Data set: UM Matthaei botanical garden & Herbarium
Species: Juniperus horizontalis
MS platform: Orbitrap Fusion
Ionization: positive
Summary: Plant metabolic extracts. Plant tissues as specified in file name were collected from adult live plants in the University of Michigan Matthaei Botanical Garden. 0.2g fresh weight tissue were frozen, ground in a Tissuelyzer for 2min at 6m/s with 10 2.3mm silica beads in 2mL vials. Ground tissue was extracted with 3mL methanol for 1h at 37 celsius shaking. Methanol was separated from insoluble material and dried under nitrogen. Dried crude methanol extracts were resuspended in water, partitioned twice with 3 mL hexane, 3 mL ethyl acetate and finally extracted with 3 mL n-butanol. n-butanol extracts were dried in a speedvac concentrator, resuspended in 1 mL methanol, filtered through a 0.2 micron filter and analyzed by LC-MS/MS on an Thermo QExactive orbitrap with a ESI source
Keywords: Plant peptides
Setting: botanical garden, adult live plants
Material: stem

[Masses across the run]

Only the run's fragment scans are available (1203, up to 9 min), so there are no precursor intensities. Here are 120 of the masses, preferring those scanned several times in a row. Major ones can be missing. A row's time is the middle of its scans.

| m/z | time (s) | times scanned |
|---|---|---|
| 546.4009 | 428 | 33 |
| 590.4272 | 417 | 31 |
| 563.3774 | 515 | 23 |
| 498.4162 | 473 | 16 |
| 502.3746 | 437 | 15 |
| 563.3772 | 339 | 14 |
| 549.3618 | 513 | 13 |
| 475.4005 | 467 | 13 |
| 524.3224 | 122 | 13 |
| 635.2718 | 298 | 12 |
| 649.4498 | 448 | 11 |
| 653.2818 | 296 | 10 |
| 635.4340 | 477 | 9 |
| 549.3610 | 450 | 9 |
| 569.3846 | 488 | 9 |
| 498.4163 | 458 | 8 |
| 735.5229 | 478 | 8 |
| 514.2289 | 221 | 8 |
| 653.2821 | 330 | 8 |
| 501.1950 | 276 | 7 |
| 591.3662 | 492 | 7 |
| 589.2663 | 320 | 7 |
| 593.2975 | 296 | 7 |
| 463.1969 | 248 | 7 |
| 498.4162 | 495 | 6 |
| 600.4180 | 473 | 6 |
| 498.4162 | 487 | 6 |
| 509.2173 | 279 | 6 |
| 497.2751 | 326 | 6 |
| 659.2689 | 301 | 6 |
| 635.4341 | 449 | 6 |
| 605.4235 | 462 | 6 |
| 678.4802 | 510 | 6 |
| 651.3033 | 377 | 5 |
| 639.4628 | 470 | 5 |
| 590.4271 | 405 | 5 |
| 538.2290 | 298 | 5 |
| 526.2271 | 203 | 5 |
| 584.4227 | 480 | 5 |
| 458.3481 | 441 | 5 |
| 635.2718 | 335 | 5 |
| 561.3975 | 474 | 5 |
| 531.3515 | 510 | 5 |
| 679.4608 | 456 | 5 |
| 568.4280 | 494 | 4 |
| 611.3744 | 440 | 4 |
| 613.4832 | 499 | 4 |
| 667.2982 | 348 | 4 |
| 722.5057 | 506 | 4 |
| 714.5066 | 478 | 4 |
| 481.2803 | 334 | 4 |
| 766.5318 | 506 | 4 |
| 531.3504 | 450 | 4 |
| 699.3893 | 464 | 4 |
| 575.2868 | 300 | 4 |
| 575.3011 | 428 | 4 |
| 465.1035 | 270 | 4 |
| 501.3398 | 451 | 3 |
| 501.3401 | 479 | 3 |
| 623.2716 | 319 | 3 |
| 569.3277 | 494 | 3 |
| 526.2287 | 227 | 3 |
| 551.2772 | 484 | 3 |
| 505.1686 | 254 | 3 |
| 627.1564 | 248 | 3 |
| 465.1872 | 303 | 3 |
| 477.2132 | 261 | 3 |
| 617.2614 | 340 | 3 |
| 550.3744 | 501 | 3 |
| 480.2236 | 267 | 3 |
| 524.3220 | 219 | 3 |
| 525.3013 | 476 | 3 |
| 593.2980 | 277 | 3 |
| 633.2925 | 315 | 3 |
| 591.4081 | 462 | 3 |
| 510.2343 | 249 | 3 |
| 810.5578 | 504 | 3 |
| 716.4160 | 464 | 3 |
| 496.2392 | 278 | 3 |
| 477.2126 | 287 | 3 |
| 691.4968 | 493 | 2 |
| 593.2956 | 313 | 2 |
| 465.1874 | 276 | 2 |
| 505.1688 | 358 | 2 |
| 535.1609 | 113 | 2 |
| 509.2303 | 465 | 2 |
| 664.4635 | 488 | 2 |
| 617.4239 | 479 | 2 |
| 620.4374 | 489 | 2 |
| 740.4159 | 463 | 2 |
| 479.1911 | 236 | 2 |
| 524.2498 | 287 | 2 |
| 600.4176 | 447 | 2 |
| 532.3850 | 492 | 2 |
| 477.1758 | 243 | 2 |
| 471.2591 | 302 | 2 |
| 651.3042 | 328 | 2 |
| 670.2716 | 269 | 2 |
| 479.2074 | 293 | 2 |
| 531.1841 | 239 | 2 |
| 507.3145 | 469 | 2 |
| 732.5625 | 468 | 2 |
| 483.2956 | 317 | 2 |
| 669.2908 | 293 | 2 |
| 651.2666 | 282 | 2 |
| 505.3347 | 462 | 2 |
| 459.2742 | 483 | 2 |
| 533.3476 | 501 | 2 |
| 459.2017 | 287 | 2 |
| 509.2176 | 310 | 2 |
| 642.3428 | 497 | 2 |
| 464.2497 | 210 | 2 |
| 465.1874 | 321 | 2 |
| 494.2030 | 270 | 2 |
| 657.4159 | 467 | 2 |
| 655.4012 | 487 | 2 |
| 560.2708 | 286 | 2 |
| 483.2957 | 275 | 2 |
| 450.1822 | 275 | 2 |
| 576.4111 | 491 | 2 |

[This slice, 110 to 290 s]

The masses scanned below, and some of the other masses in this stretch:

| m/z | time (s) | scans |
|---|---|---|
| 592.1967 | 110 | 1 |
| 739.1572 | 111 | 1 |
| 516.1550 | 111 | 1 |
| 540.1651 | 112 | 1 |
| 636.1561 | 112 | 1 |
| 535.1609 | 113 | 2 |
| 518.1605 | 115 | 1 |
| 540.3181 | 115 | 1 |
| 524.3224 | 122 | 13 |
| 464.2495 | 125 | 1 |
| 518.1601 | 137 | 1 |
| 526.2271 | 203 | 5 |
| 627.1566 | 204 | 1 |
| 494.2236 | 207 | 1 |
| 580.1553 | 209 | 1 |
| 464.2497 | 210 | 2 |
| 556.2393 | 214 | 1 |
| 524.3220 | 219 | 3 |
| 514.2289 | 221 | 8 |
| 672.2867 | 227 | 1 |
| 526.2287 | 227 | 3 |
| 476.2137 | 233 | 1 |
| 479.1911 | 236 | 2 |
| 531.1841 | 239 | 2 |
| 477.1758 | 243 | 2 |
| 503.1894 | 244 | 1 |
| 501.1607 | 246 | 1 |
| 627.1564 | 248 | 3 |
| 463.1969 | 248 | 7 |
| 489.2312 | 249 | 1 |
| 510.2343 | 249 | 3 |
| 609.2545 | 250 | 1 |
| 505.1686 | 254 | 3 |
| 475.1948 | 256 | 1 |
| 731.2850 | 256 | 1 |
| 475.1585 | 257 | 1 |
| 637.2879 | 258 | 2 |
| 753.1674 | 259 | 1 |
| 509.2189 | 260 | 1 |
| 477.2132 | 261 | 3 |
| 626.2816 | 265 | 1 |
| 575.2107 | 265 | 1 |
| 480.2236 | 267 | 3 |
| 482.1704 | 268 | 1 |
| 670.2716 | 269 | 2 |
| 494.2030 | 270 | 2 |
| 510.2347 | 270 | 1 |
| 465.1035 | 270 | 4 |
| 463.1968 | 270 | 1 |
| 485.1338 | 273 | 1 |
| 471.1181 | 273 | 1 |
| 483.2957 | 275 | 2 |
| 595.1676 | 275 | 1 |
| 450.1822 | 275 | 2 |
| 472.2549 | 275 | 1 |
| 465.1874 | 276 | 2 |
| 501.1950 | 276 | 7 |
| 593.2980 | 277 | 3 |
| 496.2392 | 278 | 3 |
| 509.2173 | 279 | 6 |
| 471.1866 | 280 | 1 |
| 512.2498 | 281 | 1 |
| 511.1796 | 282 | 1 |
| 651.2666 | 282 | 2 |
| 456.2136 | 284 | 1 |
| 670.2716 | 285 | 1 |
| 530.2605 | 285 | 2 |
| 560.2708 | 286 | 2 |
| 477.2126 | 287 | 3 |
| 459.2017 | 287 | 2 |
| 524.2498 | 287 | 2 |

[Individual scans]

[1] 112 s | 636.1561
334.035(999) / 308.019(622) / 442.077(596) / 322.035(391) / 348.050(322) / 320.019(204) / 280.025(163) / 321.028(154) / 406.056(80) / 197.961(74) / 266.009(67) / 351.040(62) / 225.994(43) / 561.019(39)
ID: Ion formula probably C28H30NO16+.
Peak formulas, by exact mass:
  m/z 348.050 C19H10NO6+
  m/z 442.077 C21H16NO10+

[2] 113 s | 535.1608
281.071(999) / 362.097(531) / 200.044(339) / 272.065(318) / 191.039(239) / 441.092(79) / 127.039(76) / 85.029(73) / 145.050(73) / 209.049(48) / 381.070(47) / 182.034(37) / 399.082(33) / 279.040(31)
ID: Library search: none. No formula scored well. By mass alone: 127.039 C6H7O3+, 85.029 C4H5O2+.

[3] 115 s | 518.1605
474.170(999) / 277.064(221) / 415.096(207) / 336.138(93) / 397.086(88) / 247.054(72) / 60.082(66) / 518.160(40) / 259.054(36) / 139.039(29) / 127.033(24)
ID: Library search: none. No formula scored well. Mass differences fit CO2 to 474.170. By mass alone: 60.082 C3H10N+.

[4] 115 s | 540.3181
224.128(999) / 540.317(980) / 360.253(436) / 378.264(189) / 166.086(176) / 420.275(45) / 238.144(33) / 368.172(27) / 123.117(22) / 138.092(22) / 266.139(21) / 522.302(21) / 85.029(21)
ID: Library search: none. Candidate ion formulas, none certain: C28H46NO9+ 0.48. Mass differences fit C6H10O5 to 378.264, C6H12O6 to 360.253.

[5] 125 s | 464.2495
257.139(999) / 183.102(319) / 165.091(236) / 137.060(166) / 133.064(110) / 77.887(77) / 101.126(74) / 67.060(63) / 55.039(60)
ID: Ion C21H38NO10+, likely [M+NH4]+ of C21H34O10; structure open.
Peak formulas, by exact mass:
  m/z 133.064 C9H9O+
  m/z 137.060 C8H9O2+
  m/z 165.091 C10H13O2+
  m/z 183.102 C10H15O3+
  m/z 257.139 C13H21O5+

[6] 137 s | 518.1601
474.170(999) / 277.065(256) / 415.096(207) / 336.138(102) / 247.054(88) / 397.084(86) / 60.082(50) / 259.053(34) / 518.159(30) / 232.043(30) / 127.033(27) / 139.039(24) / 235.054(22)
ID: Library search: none. Candidate ion formulas, none certain: C32H24NO6+ 0.53. Assuming C32H24NO6+: fragment formulas: 474.170 C31H24NO4+, 415.096 C28H15O4+, 336.138 C24H18NO+. Mass differences fit CO2 to 474.170.

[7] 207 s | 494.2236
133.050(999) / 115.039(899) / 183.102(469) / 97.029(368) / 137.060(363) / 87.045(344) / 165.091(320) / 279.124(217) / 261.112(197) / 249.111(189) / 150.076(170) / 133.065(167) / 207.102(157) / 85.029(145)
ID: Ion formula probably C21H36NO12+. Another ion of the same compound would help confirm this.
Peak formulas, by exact mass:
  m/z 85.029 C4H5O2+
  m/z 87.045 C4H7O2+
  m/z 97.029 C5H5O2+
  m/z 115.039 C5H7O3+
  m/z 133.050 C5H9O4+
  m/z 133.065 C9H9O+
  m/z 137.060 C8H9O2+
  m/z 150.076 C5H12NO4+
  m/z 165.091 C10H13O2+
  m/z 183.102 C10H15O3+
  m/z 207.102 C12H15O3+
  m/z 261.112 C15H17O4+

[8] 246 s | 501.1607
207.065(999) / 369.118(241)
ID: Ion formula probably C22H29O13+.
Peak formulas, by exact mass:
  m/z 207.065 C11H11O4+
  m/z 369.118 C17H21O9+

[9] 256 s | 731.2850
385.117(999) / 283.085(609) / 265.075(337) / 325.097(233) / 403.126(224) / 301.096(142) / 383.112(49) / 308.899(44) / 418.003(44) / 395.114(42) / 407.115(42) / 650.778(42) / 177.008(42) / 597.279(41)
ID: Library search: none. No formula scored well.

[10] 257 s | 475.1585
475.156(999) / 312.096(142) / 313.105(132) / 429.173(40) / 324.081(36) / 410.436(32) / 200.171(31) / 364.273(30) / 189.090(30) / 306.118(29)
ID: Ion formula probably C22H28NaO10+.
Peak formulas, by exact mass:
  m/z 312.096 C16H17NaO5+•
  m/z 313.105 C16H18NaO5+
  m/z 324.081 C13H17NaO8+•
  m/z 475.156 C22H28NaO10+ precursor

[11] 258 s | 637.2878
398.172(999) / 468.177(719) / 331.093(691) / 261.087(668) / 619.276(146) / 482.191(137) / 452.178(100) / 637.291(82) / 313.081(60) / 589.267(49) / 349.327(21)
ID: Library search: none. Candidate ion formulas, none certain: C33H41N4O9+ 0.12. Mass differences fit H2O to 619.276.

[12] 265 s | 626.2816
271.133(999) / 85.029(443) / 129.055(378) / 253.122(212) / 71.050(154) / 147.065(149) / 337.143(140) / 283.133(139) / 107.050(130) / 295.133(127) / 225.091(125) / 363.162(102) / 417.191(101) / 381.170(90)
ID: Ion formula probably C30H44NO13+.
Peak formulas, by exact mass:
  m/z 71.050 C4H7O+
  m/z 85.029 C4H5O2+
  m/z 107.050 C7H7O+
  m/z 129.055 C6H9O3+
  m/z 147.065 C6H11O4+
  m/z 225.091 C15H13O2+
  m/z 253.122 C17H17O2+
  m/z 271.133 C17H19O3+
  m/z 283.133 C18H19O3+
  m/z 295.133 C19H19O3+
  m/z 337.143 C21H21O4+
  m/z 417.191 C23H29O7+

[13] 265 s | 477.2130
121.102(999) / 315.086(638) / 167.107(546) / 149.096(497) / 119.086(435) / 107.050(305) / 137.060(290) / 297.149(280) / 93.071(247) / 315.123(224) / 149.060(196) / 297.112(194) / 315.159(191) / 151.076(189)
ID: Ion formula probably C25H33O9+.
Peak formulas, by exact mass:
  m/z 93.071 C7H9+
  m/z 107.050 C7H7O+
  m/z 119.086 C9H11+
  m/z 121.102 C9H13+
  m/z 137.060 C8H9O2+
  m/z 149.060 C9H9O2+
  m/z 149.096 C10H13O+
  m/z 151.076 C9H11O2+
  m/z 167.107 C10H15O2+
  m/z 297.112 C18H17O4+
  m/z 297.149 C19H21O3+
  m/z 315.086 C17H15O6+
  m/z 315.123 C18H19O5+
  m/z 315.159 C19H23O4+

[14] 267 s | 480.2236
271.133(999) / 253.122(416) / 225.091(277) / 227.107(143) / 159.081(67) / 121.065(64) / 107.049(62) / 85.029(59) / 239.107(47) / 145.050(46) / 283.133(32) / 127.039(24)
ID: Ion C24H34NO9+, likely [M+NH4]+ of C24H30O9; structure open.
Peak formulas, by exact mass:
  m/z 85.029 C4H5O2+
  m/z 107.049 C7H7O+
  m/z 121.065 C8H9O+
  m/z 145.050 C6H9O4+
  m/z 159.081 C11H11O+
  m/z 225.091 C15H13O2+
  m/z 227.107 C15H15O2+
  m/z 239.107 C16H15O2+
  m/z 253.122 C17H17O2+
  m/z 271.133 C17H19O3+
Chance of each structure for C24H30O9 [M+NH4]+:
  OCCCc1ccc2c(c1)C(CO)C(c1ccc(OC3OC(CO)C(O)C(O)C3O)cc1)O2, p=0.09
  OCCCc1ccc2c(c1)C(COC1OC(CO)C(O)C(O)C1O)C(c1ccc(O)cc1)O2 (in silico), p=0.05
  other, p=0.86

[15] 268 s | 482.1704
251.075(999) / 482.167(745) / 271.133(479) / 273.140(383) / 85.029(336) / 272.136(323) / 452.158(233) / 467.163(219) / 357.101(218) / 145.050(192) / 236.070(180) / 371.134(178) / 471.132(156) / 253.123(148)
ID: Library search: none. No formula scored well. By mass alone: 85.029 C4H5O2+.

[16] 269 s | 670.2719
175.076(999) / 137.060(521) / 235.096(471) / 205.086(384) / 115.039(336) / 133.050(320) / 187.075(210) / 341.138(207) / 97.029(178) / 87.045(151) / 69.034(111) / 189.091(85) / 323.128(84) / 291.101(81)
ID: Ion C31H44NO15+, likely [M+NH4]+ of C31H40O15; structure open. Class: Lignan glycosides.
Peak formulas, by exact mass:
  m/z 69.034 C4H5O+
  m/z 87.045 C4H7O2+
  m/z 97.029 C5H5O2+
  m/z 115.039 C5H7O3+
  m/z 133.050 C5H9O4+
  m/z 137.060 C8H9O2+
  m/z 175.076 C11H11O2+
  m/z 187.075 C12H11O2+
  m/z 189.091 C12H13O2+
  m/z 205.086 C12H13O3+
  m/z 235.096 C13H15O4+
  m/z 291.101 C19H15O3+
  m/z 323.128 C20H19O4+
  m/z 341.138 C20H21O5+
Chance of each structure for C31H40O15 [M+NH4]+:
  COc1cc(C2OCC3C(c4ccc(OC5OCC(O)(CO)C5O)c(OC)c4)OCC23)ccc1OC1OC(CO)C(O)C(O)C1O, p=0.24
  COc1cc(C2OCC3C(c4ccc(OC5OC(COC6OCC(O)(CO)C6O)C(O)C(O)C5O)c(OC)c4)OCC23)ccc1O, p=0.06
  COc1cc(C2OCC3C(c4ccc(OC5OC(CO)C(O)C(O)C5OC5OCC(O)(CO)C5O)c(OC)c4)OCC23)ccc1O, p=0.05
  other, p=0.65

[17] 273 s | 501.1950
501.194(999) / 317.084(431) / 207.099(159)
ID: Ion C21H34NaO12+, likely [M+Na]+ of C21H34O12; structure open.
Peak formulas, by exact mass:
  m/z 207.099 C10H16NaO3+
  m/z 317.084 C11H18NaO9+
  m/z 501.194 C21H34NaO12+ precursor
Chance of each structure for C21H34O12 [M+Na]+:
  CC(C)(O)C1CC=C(C(=O)OC2OC(COC3OCC(O)C(O)C3O)C(O)C(O)C2O)CC1, p=0.16
  other, p=0.84

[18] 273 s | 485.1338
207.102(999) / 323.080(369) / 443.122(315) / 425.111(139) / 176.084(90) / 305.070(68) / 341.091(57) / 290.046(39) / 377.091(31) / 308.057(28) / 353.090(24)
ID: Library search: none. No formula scored well. Mass differences fit C2H2O to 443.122, C6H10O5 to 323.080.

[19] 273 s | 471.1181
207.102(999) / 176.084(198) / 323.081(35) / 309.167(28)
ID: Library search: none. Candidate ion formulas, none certain: C18H23N4O9S+ 0.27.

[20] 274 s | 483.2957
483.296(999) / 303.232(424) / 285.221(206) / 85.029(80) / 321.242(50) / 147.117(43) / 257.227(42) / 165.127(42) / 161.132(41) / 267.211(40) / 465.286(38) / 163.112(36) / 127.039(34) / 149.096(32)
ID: Ion C26H43O8+, likely [M+H]+ of C26H42O8; structure open. Class: Prenol lipids.
Peak formulas, by exact mass:
  m/z 85.029 C4H5O2+
  m/z 127.039 C6H7O3+
  m/z 147.117 C11H15+
  m/z 149.096 C10H13O+
  m/z 161.132 C12H17+
  m/z 163.112 C11H15O+
  m/z 165.127 C11H17O+
  m/z 257.227 C19H29+
  m/z 285.221 C20H29O+
  m/z 303.232 C20H31O2+
  m/z 321.242 C20H33O3+
  m/z 465.286 C26H41O7+
  m/z 483.296 C26H43O8+ precursor

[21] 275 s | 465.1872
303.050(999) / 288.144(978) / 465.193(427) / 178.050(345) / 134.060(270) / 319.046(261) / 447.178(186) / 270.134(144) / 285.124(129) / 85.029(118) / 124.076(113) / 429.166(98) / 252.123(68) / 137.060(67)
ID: Ion formula probably C25H30NaO7+. Another ion of the same compound would help confirm this. Some main peaks are unassigned, so the spectrum may be mixed.

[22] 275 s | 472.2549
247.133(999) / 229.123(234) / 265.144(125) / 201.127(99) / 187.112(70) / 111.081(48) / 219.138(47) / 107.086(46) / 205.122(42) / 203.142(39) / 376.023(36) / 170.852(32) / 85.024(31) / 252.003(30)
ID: Ion C23H38NO9+, likely [M+NH4]+ of C23H34O9; structure open. Class: Prenol lipids.
Peak formulas, by exact mass:
  m/z 107.086 C8H11+
  m/z 111.081 C7H11O+
  m/z 187.112 C13H15O+
  m/z 201.127 C14H17O+
  m/z 205.122 C13H17O2+
  m/z 219.138 C14H19O2+
  m/z 229.123 C15H17O2+
  m/z 247.133 C15H19O3+
  m/z 265.144 C15H21O4+

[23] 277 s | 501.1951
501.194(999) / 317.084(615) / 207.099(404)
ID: Composition C21H34NaO12+; not identified further.
Peak formulas, by exact mass:
  m/z 207.099 C10H16NaO3+
  m/z 317.084 C11H18NaO9+
  m/z 501.194 C21H34NaO12+ precursor

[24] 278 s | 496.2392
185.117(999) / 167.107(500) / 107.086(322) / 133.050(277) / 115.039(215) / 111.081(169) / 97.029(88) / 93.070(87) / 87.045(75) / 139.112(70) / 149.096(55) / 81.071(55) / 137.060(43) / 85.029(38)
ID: Elutes with scan 17, and the two masses fit one molecule, C21H34O12, as [M+Na]+ there and [M+NH4]+ here. The ion is then C21H38NO12+.
Peak formulas, by exact mass:
  m/z 81.071 C6H9+
  m/z 87.045 C4H7O2+
  m/z 93.070 C7H9+
  m/z 97.029 C5H5O2+
  m/z 107.086 C8H11+
  m/z 111.081 C7H11O+
  m/z 115.039 C5H7O3+
  m/z 133.050 C5H9O4+
  m/z 137.060 C8H9O2+
  m/z 139.112 C9H15O+
  m/z 149.096 C10H13O+
  m/z 167.107 C10H15O2+
  m/z 185.117 C10H17O3+

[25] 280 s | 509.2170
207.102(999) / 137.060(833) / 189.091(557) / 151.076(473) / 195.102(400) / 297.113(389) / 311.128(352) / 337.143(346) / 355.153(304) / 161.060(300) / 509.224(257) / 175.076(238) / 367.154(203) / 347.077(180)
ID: Ion C29H33O8+, likely [M+H]+ of C29H32O8; structure open.
Peak formulas, by exact mass:
  m/z 137.060 C8H9O2+
  m/z 151.076 C9H11O2+
  m/z 161.060 C10H9O2+
  m/z 175.076 C11H11O2+
  m/z 189.091 C12H13O2+
  m/z 195.102 C11H15O3+
  m/z 207.102 C12H15O3+
  m/z 297.113 C18H17O4+
  m/z 311.128 C19H19O4+
  m/z 337.143 C21H21O4+
  m/z 347.077 C17H15O8+
  m/z 355.153 C21H23O5+
  m/z 367.154 C22H23O5+

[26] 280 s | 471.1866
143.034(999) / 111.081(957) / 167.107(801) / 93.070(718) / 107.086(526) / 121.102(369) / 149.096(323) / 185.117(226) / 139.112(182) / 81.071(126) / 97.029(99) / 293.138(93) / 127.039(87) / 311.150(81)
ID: Ion C22H31O11+, likely [M+H]+ of C22H30O11; structure open. Class: Saccharolipids.
Peak formulas, by exact mass:
  m/z 81.071 C6H9+
  m/z 93.070 C7H9+
  m/z 97.029 C5H5O2+
  m/z 107.086 C8H11+
  m/z 111.081 C7H11O+
  m/z 121.102 C9H13+
  m/z 127.039 C6H7O3+
  m/z 139.112 C9H15O+
  m/z 143.034 C6H7O4+
  m/z 149.096 C10H13O+
  m/z 167.107 C10H15O2+
  m/z 185.117 C10H17O3+
  m/z 293.138 C16H21O5+
  m/z 311.150 C16H23O6+
Chance of each structure for C22H30O11 [M+H]+:
  C=CC(C)(O)CCC=C(C)C(=O)OCC1OC(Oc2c(CO)occc2=O)C(O)C(O)C1O (in silico), p=0.06
  CC(C)(O)C1CC=C(C(=O)OCC2OC(Oc3c(CO)occc3=O)C(O)C(O)C2O)CC1 (in silico), p=0.05
  other, p=0.89

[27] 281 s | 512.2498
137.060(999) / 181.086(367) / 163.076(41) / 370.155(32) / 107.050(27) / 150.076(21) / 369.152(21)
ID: Ion C25H38NO10+, likely [M+NH4]+ of C25H34O10; structure open. Class: Lignan glycosides.
Peak formulas, by exact mass:
  m/z 137.060 C8H9O2+
  m/z 163.076 C10H11O2+
  m/z 181.086 C10H13O3+
Chance of each structure for C25H34O10 [M+NH4]+:
  Secoisolariciresinol 9-xyloside, COc1cc(CC(CO)C(COC2OCC(O)C(O)C2O)Cc2ccc(O)c(OC)c2)ccc1O, p=0.06
  COc1cc(CC(CO)C(CO)Cc2ccc(OC3OCC(O)C(O)C3O)c(OC)c2)ccc1O, p=0.04
  COc1cc(CC(CO)Oc2ccc(CCCOC3OCC(O)C(O)C3O)cc2OC)ccc1O (in silico), p=0.03
  COc1cc(CCCO)ccc1OC(CO)Cc1ccc(OC2OCC(O)C(O)C2O)c(OC)c1, p=0.03
  other, p=0.84

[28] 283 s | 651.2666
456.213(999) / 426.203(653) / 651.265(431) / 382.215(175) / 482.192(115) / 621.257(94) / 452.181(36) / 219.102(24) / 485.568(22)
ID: Ion formula probably C33H39N4O10+. A better scan would help confirm this.
Peak formulas, by exact mass:
  m/z 426.203 C23H28N3O5+
  m/z 456.213 C24H30N3O6+
  m/z 482.192 C25H28N3O7+
  m/z 621.257 C32H37N4O9+
  m/z 651.265 C33H39N4O10+ precursor

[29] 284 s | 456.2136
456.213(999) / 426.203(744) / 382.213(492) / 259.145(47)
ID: Ion formula probably C24H30N3O6+. A better scan would help confirm this.
Peak formulas, by exact mass:
  m/z 259.145 C15H19N2O2+
  m/z 382.213 C22H28N3O3+
  m/z 426.203 C23H28N3O5+
  m/z 456.213 C24H30N3O6+ precursor

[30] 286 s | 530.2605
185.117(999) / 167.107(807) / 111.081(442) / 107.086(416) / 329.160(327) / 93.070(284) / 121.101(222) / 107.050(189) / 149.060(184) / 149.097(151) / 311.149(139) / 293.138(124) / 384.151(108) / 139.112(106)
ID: Ion C25H40NO11+, likely [M+NH4]+ of C25H36O11; structure open.
Peak formulas, by exact mass:
  m/z 93.070 C7H9+
  m/z 107.050 C7H7O+
  m/z 107.086 C8H11+
  m/z 111.081 C7H11O+
  m/z 121.101 C9H13+
  m/z 139.112 C9H15O+
  m/z 149.060 C9H9O2+
  m/z 149.097 C10H13O+
  m/z 167.107 C10H15O2+
  m/z 185.117 C10H17O3+
  m/z 293.138 C16H21O5+
  m/z 311.149 C16H23O6+
  m/z 329.160 C16H25O7+
  m/z 384.151 C14H26NO11+

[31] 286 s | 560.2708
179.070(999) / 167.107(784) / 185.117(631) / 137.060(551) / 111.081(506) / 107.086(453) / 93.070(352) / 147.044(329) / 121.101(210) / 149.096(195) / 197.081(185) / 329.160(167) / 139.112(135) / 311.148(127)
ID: Ion C26H42NO12+, likely [M+NH4]+ of C26H38O12; structure open.
Peak formulas, by exact mass:
  m/z 93.070 C7H9+
  m/z 107.086 C8H11+
  m/z 111.081 C7H11O+
  m/z 121.101 C9H13+
  m/z 137.060 C8H9O2+
  m/z 139.112 C9H15O+
  m/z 147.044 C9H7O2+
  m/z 149.096 C10H13O+
  m/z 167.107 C10H15O2+
  m/z 179.070 C10H11O3+
  m/z 185.117 C10H17O3+
  m/z 197.081 C10H13O4+
  m/z 311.148 C16H23O6+
  m/z 329.160 C16H25O7+

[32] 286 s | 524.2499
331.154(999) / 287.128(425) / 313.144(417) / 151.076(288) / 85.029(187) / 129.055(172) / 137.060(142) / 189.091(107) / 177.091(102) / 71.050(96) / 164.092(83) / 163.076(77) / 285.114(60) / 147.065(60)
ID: Level 3: C26H34O10 | [M+NH4]+ | Icariside E4 or isomer | O(c1ccc(C2Oc3c(OC)cc(CCCO)cc3C2CO)cc1OC)C1OC(C)C(O)C(O)C1O. Compound class: Phenylpropanoids and polyketides / 2-arylbenzofuran flavonoids.
Peak formulas, by exact mass:
  m/z 71.050 C4H7O+
  m/z 85.029 C4H5O2+
  m/z 129.055 C6H9O3+
  m/z 137.060 C8H9O2+
  m/z 147.065 C6H11O4+
  m/z 151.076 C9H11O2+
  m/z 163.076 C10H11O2+
  m/z 164.092 C6H14NO4+
  m/z 177.091 C11H13O2+
  m/z 287.128 C17H19O4+
  m/z 313.144 C19H21O4+
  m/z 331.154 C19H23O5+

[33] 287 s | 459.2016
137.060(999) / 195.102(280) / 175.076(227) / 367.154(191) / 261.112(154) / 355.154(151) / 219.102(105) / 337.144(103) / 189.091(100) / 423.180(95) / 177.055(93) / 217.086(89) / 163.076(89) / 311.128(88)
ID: Ion formula probably C25H31O8+.
Peak formulas, by exact mass:
  m/z 137.060 C8H9O2+
  m/z 163.076 C10H11O2+
  m/z 175.076 C11H11O2+
  m/z 177.055 C10H9O3+
  m/z 189.091 C12H13O2+
  m/z 195.102 C11H15O3+
  m/z 217.086 C13H13O3+
  m/z 219.102 C13H15O3+
  m/z 261.112 C15H17O4+
  m/z 311.128 C19H19O4+
  m/z 337.144 C21H21O4+
  m/z 355.154 C21H23O5+
  m/z 367.154 C22H23O5+
  m/z 423.180 C25H27O6+

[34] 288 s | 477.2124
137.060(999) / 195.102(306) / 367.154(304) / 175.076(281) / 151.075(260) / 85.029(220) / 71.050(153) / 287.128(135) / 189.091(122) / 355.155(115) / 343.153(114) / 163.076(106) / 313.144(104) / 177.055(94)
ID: Ion C25H33O9+, likely [M+H]+ of C25H32O9; structure open.
Peak formulas, by exact mass:
  m/z 71.050 C4H7O+
  m/z 85.029 C4H5O2+
  m/z 137.060 C8H9O2+
  m/z 151.075 C9H11O2+
  m/z 163.076 C10H11O2+
  m/z 175.076 C11H11O2+
  m/z 177.055 C10H9O3+
  m/z 189.091 C12H13O2+
  m/z 195.102 C11H15O3+
  m/z 287.128 C17H19O4+
  m/z 313.144 C19H21O4+
  m/z 343.153 C20H23O5+
  m/z 355.155 C21H23O5+
  m/z 367.154 C22H23O5+

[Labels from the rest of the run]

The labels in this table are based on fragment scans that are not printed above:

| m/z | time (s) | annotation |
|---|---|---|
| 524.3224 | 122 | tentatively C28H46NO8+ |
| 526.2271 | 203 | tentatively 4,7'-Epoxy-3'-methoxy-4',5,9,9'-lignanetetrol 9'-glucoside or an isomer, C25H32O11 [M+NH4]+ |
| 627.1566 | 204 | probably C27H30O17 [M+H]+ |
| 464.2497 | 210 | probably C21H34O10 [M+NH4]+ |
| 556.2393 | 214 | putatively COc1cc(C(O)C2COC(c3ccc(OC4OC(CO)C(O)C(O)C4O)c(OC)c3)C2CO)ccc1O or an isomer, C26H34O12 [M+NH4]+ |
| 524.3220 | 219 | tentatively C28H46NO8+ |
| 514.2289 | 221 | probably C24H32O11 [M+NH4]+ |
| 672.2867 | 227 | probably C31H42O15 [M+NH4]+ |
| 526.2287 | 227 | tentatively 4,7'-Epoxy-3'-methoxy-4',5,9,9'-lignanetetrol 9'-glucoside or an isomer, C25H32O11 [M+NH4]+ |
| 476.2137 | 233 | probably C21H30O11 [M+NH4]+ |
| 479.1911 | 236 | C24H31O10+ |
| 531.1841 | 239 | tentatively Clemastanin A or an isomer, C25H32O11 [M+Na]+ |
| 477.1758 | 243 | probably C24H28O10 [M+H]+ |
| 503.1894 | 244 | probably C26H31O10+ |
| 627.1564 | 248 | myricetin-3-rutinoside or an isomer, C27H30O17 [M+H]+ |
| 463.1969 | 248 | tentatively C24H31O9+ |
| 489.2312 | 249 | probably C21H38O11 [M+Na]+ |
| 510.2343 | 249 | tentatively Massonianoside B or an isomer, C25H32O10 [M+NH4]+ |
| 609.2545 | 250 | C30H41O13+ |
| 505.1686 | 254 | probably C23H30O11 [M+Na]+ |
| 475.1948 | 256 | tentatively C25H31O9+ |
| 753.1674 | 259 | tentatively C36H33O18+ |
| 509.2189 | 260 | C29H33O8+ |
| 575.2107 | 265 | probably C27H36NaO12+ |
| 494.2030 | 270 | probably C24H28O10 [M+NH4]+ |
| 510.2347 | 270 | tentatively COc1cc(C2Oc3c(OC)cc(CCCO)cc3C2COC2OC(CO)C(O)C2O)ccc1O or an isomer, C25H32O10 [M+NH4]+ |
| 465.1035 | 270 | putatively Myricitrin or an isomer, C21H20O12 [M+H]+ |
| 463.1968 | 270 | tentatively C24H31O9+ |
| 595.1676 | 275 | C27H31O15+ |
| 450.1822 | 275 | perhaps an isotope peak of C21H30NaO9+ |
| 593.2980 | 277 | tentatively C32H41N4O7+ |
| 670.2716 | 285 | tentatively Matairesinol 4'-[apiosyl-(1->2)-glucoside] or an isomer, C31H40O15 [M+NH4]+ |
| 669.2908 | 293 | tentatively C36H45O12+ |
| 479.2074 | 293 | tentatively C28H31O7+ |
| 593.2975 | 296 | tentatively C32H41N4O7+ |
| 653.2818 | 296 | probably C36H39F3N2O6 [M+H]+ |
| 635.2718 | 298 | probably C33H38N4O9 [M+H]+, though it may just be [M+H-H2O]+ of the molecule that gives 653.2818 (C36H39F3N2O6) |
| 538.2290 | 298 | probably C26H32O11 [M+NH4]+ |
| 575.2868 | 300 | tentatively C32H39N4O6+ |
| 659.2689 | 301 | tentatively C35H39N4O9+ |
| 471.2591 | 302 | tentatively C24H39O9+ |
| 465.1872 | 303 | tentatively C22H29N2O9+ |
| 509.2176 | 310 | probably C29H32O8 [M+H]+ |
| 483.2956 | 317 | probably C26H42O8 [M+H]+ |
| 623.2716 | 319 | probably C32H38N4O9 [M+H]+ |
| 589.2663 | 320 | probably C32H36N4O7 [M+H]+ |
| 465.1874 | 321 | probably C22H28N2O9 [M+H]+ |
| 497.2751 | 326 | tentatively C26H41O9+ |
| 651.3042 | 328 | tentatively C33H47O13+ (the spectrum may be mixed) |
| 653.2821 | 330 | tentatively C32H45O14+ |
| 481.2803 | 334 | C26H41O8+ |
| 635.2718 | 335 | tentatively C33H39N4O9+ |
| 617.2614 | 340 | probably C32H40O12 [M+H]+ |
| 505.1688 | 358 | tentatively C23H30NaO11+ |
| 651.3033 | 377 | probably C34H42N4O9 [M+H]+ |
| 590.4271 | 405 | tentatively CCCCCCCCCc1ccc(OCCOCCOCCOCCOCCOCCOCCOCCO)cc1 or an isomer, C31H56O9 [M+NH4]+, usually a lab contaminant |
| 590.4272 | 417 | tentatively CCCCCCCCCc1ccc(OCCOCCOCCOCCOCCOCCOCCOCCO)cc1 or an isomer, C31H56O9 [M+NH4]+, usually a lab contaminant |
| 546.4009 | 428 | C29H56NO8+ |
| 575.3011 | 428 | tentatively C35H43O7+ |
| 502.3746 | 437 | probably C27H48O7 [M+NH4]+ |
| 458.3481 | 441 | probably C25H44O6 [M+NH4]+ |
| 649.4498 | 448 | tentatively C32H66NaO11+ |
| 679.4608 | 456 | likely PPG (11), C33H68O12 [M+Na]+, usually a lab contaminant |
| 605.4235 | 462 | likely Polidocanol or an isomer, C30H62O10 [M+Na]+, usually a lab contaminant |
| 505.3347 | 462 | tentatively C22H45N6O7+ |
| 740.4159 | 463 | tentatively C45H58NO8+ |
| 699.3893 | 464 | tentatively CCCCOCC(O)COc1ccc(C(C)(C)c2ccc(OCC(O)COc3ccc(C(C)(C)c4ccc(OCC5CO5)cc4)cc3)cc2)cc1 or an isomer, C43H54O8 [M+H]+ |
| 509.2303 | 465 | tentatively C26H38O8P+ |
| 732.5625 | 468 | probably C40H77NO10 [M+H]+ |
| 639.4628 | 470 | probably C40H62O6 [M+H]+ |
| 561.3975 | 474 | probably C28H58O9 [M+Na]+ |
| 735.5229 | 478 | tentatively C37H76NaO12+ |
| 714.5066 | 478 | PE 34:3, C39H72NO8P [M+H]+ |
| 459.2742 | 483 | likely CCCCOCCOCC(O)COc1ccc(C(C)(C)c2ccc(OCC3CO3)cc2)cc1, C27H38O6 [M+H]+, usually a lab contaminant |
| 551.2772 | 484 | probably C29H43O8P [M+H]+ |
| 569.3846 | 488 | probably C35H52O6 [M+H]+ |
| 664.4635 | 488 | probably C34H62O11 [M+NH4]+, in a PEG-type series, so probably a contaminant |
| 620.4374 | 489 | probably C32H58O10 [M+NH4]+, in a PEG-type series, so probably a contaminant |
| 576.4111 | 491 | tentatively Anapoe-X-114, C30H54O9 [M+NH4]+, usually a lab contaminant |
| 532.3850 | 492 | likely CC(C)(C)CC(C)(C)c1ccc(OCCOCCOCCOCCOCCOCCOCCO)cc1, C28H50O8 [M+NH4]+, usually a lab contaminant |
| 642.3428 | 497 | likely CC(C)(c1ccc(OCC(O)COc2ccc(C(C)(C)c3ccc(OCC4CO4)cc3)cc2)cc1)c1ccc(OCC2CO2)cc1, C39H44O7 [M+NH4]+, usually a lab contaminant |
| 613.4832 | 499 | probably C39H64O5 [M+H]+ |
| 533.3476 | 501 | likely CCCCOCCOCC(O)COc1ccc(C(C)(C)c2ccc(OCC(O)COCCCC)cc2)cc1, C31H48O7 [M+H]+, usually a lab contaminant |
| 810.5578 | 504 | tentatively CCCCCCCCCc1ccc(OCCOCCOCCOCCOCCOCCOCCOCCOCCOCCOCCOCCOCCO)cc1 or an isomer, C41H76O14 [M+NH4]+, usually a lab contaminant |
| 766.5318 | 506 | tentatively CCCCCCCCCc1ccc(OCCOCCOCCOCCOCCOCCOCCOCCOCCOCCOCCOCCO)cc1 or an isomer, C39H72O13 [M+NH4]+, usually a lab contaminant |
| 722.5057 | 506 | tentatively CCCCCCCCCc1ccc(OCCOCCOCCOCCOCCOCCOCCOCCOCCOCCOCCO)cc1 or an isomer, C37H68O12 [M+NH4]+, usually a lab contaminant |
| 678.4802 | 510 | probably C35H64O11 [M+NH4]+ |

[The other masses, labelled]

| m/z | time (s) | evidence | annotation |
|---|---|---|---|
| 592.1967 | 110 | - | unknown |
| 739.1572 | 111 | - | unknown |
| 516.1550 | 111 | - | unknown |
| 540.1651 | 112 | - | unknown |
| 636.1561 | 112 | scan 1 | tentatively C28H30NO16+ |
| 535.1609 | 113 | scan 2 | unknown |
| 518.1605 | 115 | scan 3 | unknown |
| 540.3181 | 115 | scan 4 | unknown |
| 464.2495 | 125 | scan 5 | probably C21H34O10 [M+NH4]+ |
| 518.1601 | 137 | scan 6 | unknown |
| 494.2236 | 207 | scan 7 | tentatively C21H36NO12+ |
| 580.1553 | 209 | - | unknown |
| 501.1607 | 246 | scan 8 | tentatively C22H29O13+ |
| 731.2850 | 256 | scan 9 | unknown |
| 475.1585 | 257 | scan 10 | tentatively C22H28NaO10+ |
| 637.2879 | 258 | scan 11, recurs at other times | unknown (perhaps background, or a peak's tail) |
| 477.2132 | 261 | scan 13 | tentatively C25H33O9+ |
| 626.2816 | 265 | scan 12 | tentatively C30H44NO13+ |
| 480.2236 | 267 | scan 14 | probably C24H30O9 [M+NH4]+ |
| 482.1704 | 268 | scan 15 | unknown |
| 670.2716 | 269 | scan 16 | probably C31H40O15 [M+NH4]+ |
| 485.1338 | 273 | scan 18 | unknown |
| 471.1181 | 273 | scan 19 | unknown |
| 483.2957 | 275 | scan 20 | probably C26H42O8 [M+H]+ |
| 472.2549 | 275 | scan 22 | probably C23H34O9 [M+NH4]+ |
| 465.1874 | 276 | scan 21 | tentatively C25H30NaO7+ (the spectrum may be mixed) |
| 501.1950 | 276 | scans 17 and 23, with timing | probably [M+Na]+ of the molecule that gives 496.2392 (C21H34O12) |
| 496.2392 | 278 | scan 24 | probably C21H34O12 [M+NH4]+ |
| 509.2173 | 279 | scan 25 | probably C29H32O8 [M+H]+ |
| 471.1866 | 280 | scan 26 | probably C22H30O11 [M+H]+ |
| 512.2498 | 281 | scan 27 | probably C25H34O10 [M+NH4]+ |
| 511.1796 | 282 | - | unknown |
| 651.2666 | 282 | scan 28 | tentatively C33H39N4O10+ |
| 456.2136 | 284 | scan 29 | tentatively C24H30N3O6+ |
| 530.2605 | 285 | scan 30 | probably C25H36O11 [M+NH4]+ |
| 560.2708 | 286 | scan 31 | probably C26H38O12 [M+NH4]+ |
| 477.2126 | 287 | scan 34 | probably C25H32O9 [M+H]+ |
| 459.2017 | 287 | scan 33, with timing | probably [M+H-H2O]+ of the molecule that gives 477.2126 (C25H32O9) |
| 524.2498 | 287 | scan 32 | tentatively Icariside E4 or an isomer, C26H34O10 [M+NH4]+ |
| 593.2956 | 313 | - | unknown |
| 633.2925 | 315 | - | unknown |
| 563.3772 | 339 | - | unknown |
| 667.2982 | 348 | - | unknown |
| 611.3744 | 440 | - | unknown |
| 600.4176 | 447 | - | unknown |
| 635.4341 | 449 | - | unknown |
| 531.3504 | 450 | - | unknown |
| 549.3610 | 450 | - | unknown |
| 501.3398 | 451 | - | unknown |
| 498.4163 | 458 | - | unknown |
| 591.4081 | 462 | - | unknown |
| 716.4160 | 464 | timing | probably [M+NH4]+ of the molecule that gives 699.3893 (C43H54O8) |
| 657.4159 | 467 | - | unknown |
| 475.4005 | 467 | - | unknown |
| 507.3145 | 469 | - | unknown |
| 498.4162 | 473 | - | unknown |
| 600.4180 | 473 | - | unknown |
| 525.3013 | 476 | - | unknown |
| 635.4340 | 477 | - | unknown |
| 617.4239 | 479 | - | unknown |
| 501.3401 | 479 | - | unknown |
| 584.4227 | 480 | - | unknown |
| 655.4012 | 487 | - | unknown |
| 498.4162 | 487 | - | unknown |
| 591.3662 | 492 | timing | probably [M+Na]+ of the molecule that gives 569.3846 (C35H52O6) |
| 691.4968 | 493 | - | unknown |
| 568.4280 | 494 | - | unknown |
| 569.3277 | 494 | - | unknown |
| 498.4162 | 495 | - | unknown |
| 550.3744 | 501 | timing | probably [M+NH4]+ of the molecule that gives 533.3476 (C31H48O7), usually a lab contaminant |
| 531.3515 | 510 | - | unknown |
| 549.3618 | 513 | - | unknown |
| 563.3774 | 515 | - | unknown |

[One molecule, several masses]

- At 278 s, 2 masses probably come from one molecule, C21H34O12: 496.2392 [M+NH4]+ and 501.1950 [M+Na]+.
- At 287 s, 2 masses probably come from one molecule, C25H32O9: 477.2126 [M+H]+ and 459.2017 [M+H-H2O]+.
- At 464 s, 2 masses probably come from one molecule, tentatively CCCCOCC(O)COc1ccc(C(C)(C)c2ccc(OCC(O)COc3ccc(C(C)(C)c4ccc(OCC5CO5)cc4)cc3)cc2)cc1 or an isomer (C43H54O8): 699.3893 [M+H]+ and 716.4160 [M+NH4]+.
- At 488 s, 2 masses probably come from one molecule, C35H52O6: 569.3846 [M+H]+ and 591.3662 [M+Na]+.
- At 501 s, 2 masses probably come from one molecule, likely CCCCOCCOCC(O)COc1ccc(C(C)(C)c2ccc(OCC(O)COCCCC)cc2)cc1 (C31H48O7), usually a lab contaminant: 533.3476 [M+H]+ and 550.3744 [M+NH4]+.